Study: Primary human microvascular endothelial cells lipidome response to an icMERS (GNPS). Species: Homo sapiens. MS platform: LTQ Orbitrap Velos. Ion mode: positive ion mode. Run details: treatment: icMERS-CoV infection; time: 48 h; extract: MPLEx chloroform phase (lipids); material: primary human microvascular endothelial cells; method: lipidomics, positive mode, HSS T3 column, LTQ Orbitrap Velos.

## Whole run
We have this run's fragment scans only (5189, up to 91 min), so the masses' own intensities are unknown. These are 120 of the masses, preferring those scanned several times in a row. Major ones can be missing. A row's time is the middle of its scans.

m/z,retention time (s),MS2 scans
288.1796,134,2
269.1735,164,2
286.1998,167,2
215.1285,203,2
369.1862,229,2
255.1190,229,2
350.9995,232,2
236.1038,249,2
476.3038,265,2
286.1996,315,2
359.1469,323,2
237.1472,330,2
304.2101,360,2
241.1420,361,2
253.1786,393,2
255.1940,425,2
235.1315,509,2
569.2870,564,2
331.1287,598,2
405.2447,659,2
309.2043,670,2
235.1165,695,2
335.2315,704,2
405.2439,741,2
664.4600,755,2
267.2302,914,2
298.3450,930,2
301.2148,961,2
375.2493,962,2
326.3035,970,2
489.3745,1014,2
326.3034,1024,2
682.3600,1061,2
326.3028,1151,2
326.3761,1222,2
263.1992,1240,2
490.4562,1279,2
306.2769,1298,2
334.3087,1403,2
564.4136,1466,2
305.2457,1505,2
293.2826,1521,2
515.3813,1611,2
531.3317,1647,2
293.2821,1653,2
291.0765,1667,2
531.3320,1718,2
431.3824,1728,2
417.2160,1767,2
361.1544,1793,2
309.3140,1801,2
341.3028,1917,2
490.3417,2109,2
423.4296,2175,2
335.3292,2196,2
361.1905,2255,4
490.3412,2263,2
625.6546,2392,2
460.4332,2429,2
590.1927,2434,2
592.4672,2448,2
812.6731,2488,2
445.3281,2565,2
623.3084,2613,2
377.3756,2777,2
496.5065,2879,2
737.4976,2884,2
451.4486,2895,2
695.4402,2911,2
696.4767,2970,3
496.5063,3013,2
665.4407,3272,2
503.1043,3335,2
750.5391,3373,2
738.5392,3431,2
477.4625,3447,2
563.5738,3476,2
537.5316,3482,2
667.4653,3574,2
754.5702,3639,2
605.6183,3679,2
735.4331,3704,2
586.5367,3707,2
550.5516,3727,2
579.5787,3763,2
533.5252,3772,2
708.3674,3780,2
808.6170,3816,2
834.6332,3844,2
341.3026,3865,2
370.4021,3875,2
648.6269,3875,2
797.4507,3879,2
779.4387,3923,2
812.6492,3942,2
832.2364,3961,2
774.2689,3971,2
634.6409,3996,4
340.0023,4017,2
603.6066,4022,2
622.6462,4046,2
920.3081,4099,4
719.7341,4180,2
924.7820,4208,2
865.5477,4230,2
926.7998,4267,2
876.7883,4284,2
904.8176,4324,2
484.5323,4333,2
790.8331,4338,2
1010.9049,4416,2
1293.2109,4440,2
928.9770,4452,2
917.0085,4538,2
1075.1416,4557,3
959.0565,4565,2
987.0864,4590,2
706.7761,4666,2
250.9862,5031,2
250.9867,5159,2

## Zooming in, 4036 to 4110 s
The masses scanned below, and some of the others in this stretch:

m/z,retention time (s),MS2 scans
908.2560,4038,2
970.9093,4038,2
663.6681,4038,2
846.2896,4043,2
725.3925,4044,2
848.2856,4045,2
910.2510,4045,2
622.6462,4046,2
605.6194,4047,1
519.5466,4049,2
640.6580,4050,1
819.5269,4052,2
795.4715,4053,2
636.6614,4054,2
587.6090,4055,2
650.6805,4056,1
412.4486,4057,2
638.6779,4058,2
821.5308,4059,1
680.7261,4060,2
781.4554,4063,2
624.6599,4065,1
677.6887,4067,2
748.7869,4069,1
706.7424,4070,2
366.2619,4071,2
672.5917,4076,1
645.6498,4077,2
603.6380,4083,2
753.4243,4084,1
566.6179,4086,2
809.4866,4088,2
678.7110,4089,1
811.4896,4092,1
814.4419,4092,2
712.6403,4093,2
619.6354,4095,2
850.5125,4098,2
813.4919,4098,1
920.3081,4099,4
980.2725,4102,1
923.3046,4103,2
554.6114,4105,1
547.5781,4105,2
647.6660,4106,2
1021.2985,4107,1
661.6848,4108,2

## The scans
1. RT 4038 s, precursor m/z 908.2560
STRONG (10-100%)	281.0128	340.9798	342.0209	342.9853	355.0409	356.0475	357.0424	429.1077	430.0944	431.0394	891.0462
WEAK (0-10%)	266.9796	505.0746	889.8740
Likely siloxane background ion. This scan alone may not settle the call.

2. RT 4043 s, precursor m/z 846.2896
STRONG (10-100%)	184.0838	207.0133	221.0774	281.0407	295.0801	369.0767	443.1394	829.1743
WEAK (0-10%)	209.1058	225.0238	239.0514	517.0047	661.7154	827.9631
Likely siloxane background ion. This scan alone may not settle the call.

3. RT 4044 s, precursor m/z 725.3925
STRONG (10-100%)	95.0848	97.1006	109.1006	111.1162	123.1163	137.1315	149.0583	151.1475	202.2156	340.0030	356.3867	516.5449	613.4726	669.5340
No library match. No formula scored well. Fragments with one fitting formula: 151.1475 C11H19+, 137.1315 C10H17+, 123.1163 C9H15+, 111.1162 C8H15+, 109.1006 C8H13+, 97.1006 C7H13+, 95.0848 C7H11+.

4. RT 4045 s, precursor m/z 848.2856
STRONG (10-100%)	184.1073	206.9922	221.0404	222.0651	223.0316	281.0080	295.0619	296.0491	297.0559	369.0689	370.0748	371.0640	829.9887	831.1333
Likely siloxane background ion. This scan alone may not settle the call.

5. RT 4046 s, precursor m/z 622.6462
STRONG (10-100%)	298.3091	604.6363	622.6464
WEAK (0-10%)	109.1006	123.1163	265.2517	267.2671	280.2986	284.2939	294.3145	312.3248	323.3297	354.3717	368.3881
Likely formula C41H83NO2 ([M+H]+, ion C41H84NO2+).
Peak assignments: 123.1163: C9H15+; 265.2517: C18H33O+; 267.2671: C18H35O+; 280.2986: C19H38N+; 284.2939: C18H38NO+; 294.3145: C20H40N+; 298.3091: C19H40NO+; 312.3248: C20H42NO+; 323.3297: C22H43O+; 354.3717: C23H48NO+; 368.3881: C24H50NO+; 604.6363: C41H82NO+ (H2O lost); 622.6464: C41H84NO2+ (precursor)

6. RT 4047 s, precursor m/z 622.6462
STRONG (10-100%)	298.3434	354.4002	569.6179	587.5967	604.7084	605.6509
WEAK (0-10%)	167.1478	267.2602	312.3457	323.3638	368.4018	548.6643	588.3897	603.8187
Ion formula C41H84NO2+; adduct and structure open. This scan alone may not settle the call.

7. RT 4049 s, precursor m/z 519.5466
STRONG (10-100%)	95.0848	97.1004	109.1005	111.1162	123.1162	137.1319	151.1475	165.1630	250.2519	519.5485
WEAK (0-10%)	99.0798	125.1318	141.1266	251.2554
Likely formula C36H70O ([M+H]+, ion C36H71O+).
Peak assignments: 95.0848: C7H11+; 97.1004: C7H13+; 99.0798: C6H11O+; 109.1005: C8H13+; 111.1162: C8H15+; 123.1162: C9H15+; 125.1318: C9H17+; 137.1319: C10H17+; 141.1266: C9H17O+; 151.1475: C11H19+; 165.1630: C12H21+; 519.5485: C36H71O+ (precursor)
Candidates for C36H70O [M+H]+, with the chance of each: hexatriacont-27-en-2-one, CCCCCCCCC=CCCCCCCCCCCCCCCCCCCCCCCCCC(C)=O (0.14); hexatriacont-27-en-18-one, CCCCCCCCC=CCCCCCCCCC(=O)CCCCCCCCCCCCCCCCC (0.04); other (0.82)

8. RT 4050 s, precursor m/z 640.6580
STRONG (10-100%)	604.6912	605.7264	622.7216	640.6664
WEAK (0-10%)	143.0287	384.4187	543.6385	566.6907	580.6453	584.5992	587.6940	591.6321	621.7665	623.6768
Likely inorganic or metal-containing ion.

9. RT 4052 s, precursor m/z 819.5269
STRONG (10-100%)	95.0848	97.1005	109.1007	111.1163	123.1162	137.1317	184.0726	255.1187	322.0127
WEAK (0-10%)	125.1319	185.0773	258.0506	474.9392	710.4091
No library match. No formula scored well. Fragments with one fitting formula: 137.1317 C10H17+, 125.1319 C9H17+, 123.1162 C9H15+, 111.1163 C8H15+, 109.1007 C8H13+, 97.1005 C7H13+, 95.0848 C7H11+.

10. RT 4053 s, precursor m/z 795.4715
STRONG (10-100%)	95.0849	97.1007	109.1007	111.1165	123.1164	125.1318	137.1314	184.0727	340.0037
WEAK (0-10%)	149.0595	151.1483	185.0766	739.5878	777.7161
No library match. No formula scored well. Fragments with one fitting formula: 151.1483 C11H19+, 137.1314 C10H17+, 125.1318 C9H17+, 123.1164 C9H15+, 111.1165 C8H15+, 109.1007 C8H13+, 97.1007 C7H13+, 95.0849 C7H11+.

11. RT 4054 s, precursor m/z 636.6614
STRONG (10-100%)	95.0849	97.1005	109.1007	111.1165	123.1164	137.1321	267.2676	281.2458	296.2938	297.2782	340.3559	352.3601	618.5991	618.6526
Best ion formula, uncertain: C42H86NO2+.
Peak assignments: 95.0849: C7H11+; 97.1005: C7H13+; 109.1007: C8H13+; 111.1165: C8H15+; 123.1164: C9H15+; 137.1321: C10H17+; 267.2676: C18H35O+; 281.2458: C18H33O2+; 296.2938: C19H38NO+; 297.2782: C19H37O2+; 340.3559: C22H46NO+; 618.6526: C42H84NO+ (H2O lost)

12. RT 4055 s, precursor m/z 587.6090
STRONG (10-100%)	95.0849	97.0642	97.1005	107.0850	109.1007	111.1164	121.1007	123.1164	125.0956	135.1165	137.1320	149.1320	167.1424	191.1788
Best ion formula, uncertain: C41H79O+. This ion alone may not settle the call.
Peak assignments: 95.0849: C7H11+; 97.0642: C6H9O+; 97.1005: C7H13+; 107.0850: C8H11+; 109.1007: C8H13+; 111.1164: C8H15+; 121.1007: C9H13+; 123.1164: C9H15+; 125.0956: C8H13O+; 135.1165: C10H15+; 137.1320: C10H17+; 149.1320: C11H17+; 167.1424: C11H19O+; 191.1788: C14H23+

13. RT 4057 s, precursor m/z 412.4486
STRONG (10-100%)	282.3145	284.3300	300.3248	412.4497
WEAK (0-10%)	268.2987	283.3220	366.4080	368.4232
Likely formula C27H58NO ([M]+, ion C27H58NO+).
Peak assignments: 282.3145: C19H40N+ (C8H18O lost); 284.3300: C19H42N+ (C8H16O lost); 300.3248: C19H42NO+ (C8H16 lost); 412.4497: C27H58NO+ (precursor)

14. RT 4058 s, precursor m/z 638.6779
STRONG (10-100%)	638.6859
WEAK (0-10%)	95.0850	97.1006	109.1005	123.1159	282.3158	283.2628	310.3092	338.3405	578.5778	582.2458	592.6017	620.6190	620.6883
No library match. No formula scored well. Fragments with one fitting formula: 123.1159 C9H15+, 109.1005 C8H13+, 97.1006 C7H13+, 95.0850 C7H11+.

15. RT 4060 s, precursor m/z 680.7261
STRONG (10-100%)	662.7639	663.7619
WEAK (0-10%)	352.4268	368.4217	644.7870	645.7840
Likely inorganic or metal-containing ion. This scan alone may not settle the call.

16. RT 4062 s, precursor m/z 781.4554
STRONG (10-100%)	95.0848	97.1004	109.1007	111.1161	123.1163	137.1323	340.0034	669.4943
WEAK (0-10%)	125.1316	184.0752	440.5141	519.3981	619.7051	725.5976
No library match. No formula scored well. Fragments with one fitting formula: 137.1323 C10H17+, 125.1316 C9H17+, 123.1163 C9H15+, 111.1161 C8H15+, 109.1007 C8H13+, 97.1004 C7H13+, 95.0848 C7H11+.

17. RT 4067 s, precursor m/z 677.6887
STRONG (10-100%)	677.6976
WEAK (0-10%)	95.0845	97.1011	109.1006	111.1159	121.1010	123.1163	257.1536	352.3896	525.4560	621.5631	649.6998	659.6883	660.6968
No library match. No formula scored well. Fragments with one fitting formula: 123.1163 C9H15+, 121.1010 C9H13+, 111.1159 C8H15+, 109.1006 C8H13+, 97.1011 C7H13+, 95.0845 C7H11+.

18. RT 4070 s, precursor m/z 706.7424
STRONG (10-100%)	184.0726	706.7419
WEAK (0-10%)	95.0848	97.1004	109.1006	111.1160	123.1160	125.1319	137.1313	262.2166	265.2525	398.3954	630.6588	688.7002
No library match. No formula scored well. Fragments with one fitting formula: 123.1160 C9H15+, 109.1006 C8H13+, 97.1004 C7H13+.

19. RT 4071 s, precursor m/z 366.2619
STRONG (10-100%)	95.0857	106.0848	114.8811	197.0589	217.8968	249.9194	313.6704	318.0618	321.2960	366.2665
Best ion formula, uncertain: C21H36NO4+.

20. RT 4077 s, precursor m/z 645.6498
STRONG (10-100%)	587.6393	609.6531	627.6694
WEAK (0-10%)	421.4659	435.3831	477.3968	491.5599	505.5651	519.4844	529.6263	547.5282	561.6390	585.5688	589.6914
Best ion formula, uncertain: C44H85O2+. This scan alone may not settle the call.

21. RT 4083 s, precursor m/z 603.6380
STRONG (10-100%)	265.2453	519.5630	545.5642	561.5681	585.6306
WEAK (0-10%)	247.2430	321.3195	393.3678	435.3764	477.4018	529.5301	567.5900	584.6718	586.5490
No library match. Candidate ion formulas, none certain: C42H83O+, score 0.40.

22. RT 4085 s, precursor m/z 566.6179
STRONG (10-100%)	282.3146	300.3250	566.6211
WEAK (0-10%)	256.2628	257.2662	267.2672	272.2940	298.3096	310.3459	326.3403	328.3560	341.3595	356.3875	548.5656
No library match. Candidate ion formulas, none certain: C38H80NO+, score 0.38.

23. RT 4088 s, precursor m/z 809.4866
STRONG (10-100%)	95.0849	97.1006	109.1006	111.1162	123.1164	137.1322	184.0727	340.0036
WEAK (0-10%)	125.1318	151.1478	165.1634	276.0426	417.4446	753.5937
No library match. No formula scored well. Fragments with one fitting formula: 151.1478 C11H19+, 137.1322 C10H17+, 125.1318 C9H17+, 123.1164 C9H15+, 111.1162 C8H15+, 109.1006 C8H13+, 97.1006 C7H13+, 95.0849 C7H11+.

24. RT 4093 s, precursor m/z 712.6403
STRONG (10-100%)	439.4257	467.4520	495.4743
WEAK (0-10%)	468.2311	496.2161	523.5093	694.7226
Best ion formula, uncertain: C43H86NO6+.

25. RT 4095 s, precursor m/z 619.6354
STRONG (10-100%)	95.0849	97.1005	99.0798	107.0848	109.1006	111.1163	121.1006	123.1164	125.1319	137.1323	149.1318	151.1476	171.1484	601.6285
Likely formula C42H82O2 ([M+H]+, ion C42H83O2+).
Peak assignments: 95.0849: C7H11+; 97.1005: C7H13+; 99.0798: C6H11O+; 107.0848: C8H11+; 109.1006: C8H13+; 111.1163: C8H15+; 121.1006: C9H13+; 123.1164: C9H15+; 125.1319: C9H17+; 137.1323: C10H17+; 149.1318: C11H17+; 151.1476: C11H19+; 601.6285: C42H81O+ (H2O lost)

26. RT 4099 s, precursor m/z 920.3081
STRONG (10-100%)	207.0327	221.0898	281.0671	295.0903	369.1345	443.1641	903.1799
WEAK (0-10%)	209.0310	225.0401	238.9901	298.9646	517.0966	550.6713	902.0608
Likely siloxane background ion. This scan alone may not settle the call.

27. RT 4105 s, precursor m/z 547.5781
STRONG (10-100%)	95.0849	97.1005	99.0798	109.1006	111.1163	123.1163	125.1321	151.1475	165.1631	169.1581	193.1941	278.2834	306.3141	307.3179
Best ion formula, uncertain: C38H75O+.
Peak assignments: 95.0849: C7H11+; 97.1005: C7H13+; 99.0798: C6H11O+; 109.1006: C8H13+; 111.1163: C8H15+; 123.1163: C9H15+; 125.1321: C9H17+; 151.1475: C11H19+; 165.1631: C12H21+; 169.1581: C11H21O+; 193.1941: C14H25+

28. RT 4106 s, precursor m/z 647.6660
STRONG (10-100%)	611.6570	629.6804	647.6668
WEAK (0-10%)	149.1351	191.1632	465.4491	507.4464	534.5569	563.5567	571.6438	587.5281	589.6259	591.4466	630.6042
Best ion formula, uncertain: C44H87O2+. This scan alone may not settle the call. Some main peaks are unassigned, so the spectrum may be mixed.

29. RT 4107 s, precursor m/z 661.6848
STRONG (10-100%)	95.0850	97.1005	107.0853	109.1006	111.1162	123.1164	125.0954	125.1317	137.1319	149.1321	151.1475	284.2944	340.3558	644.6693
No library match. No formula scored well. Fragments with one fitting formula: 151.1475 C11H19+, 149.1321 C11H17+, 137.1319 C10H17+, 125.1317 C9H17+, 125.0954 C8H13O+, 123.1164 C9H15+, 111.1162 C8H15+, 109.1006 C8H13+, 107.0853 C8H11+, 97.1005 C7H13+, 95.0850 C7H11+.

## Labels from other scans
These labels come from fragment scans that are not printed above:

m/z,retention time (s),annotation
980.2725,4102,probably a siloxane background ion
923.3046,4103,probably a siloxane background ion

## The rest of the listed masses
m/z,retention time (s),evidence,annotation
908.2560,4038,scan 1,probably a siloxane background ion
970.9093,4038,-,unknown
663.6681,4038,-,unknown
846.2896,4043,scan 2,probably a siloxane background ion
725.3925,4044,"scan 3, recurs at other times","unknown (perhaps background, or a peak's tail)"
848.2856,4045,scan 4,probably a siloxane background ion
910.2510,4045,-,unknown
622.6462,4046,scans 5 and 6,probably C41H83NO2 [M+H]+
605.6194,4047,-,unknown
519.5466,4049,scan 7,probably C36H70O [M+H]+
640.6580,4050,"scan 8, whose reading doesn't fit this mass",unknown
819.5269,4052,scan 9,unknown
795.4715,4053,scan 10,unknown
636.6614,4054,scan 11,tentatively C42H86NO2+
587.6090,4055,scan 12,tentatively C41H79O+
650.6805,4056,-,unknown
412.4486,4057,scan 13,probably C27H58NO [M]+
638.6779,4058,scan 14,unknown
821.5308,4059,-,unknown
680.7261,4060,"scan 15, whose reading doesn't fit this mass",unknown
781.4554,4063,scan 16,unknown
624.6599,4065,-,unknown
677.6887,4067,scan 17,unknown
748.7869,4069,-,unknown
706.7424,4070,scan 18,unknown
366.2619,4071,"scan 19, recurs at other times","tentatively C21H36NO4+ (perhaps background, or a peak's tail)"
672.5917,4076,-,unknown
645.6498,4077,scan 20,tentatively C44H85O2+
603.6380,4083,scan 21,unknown
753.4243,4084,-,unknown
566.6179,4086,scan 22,unknown
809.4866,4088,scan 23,unknown
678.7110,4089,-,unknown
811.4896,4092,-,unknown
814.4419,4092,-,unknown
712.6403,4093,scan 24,tentatively C43H86NO6+
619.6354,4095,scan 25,probably C42H82O2 [M+H]+
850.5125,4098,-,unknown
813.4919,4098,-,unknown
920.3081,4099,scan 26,probably a siloxane background ion
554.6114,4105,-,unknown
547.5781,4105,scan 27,tentatively C38H75O+
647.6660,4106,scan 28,tentatively C44H87O2+ (the spectrum may be mixed)
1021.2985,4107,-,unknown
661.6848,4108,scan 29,unknown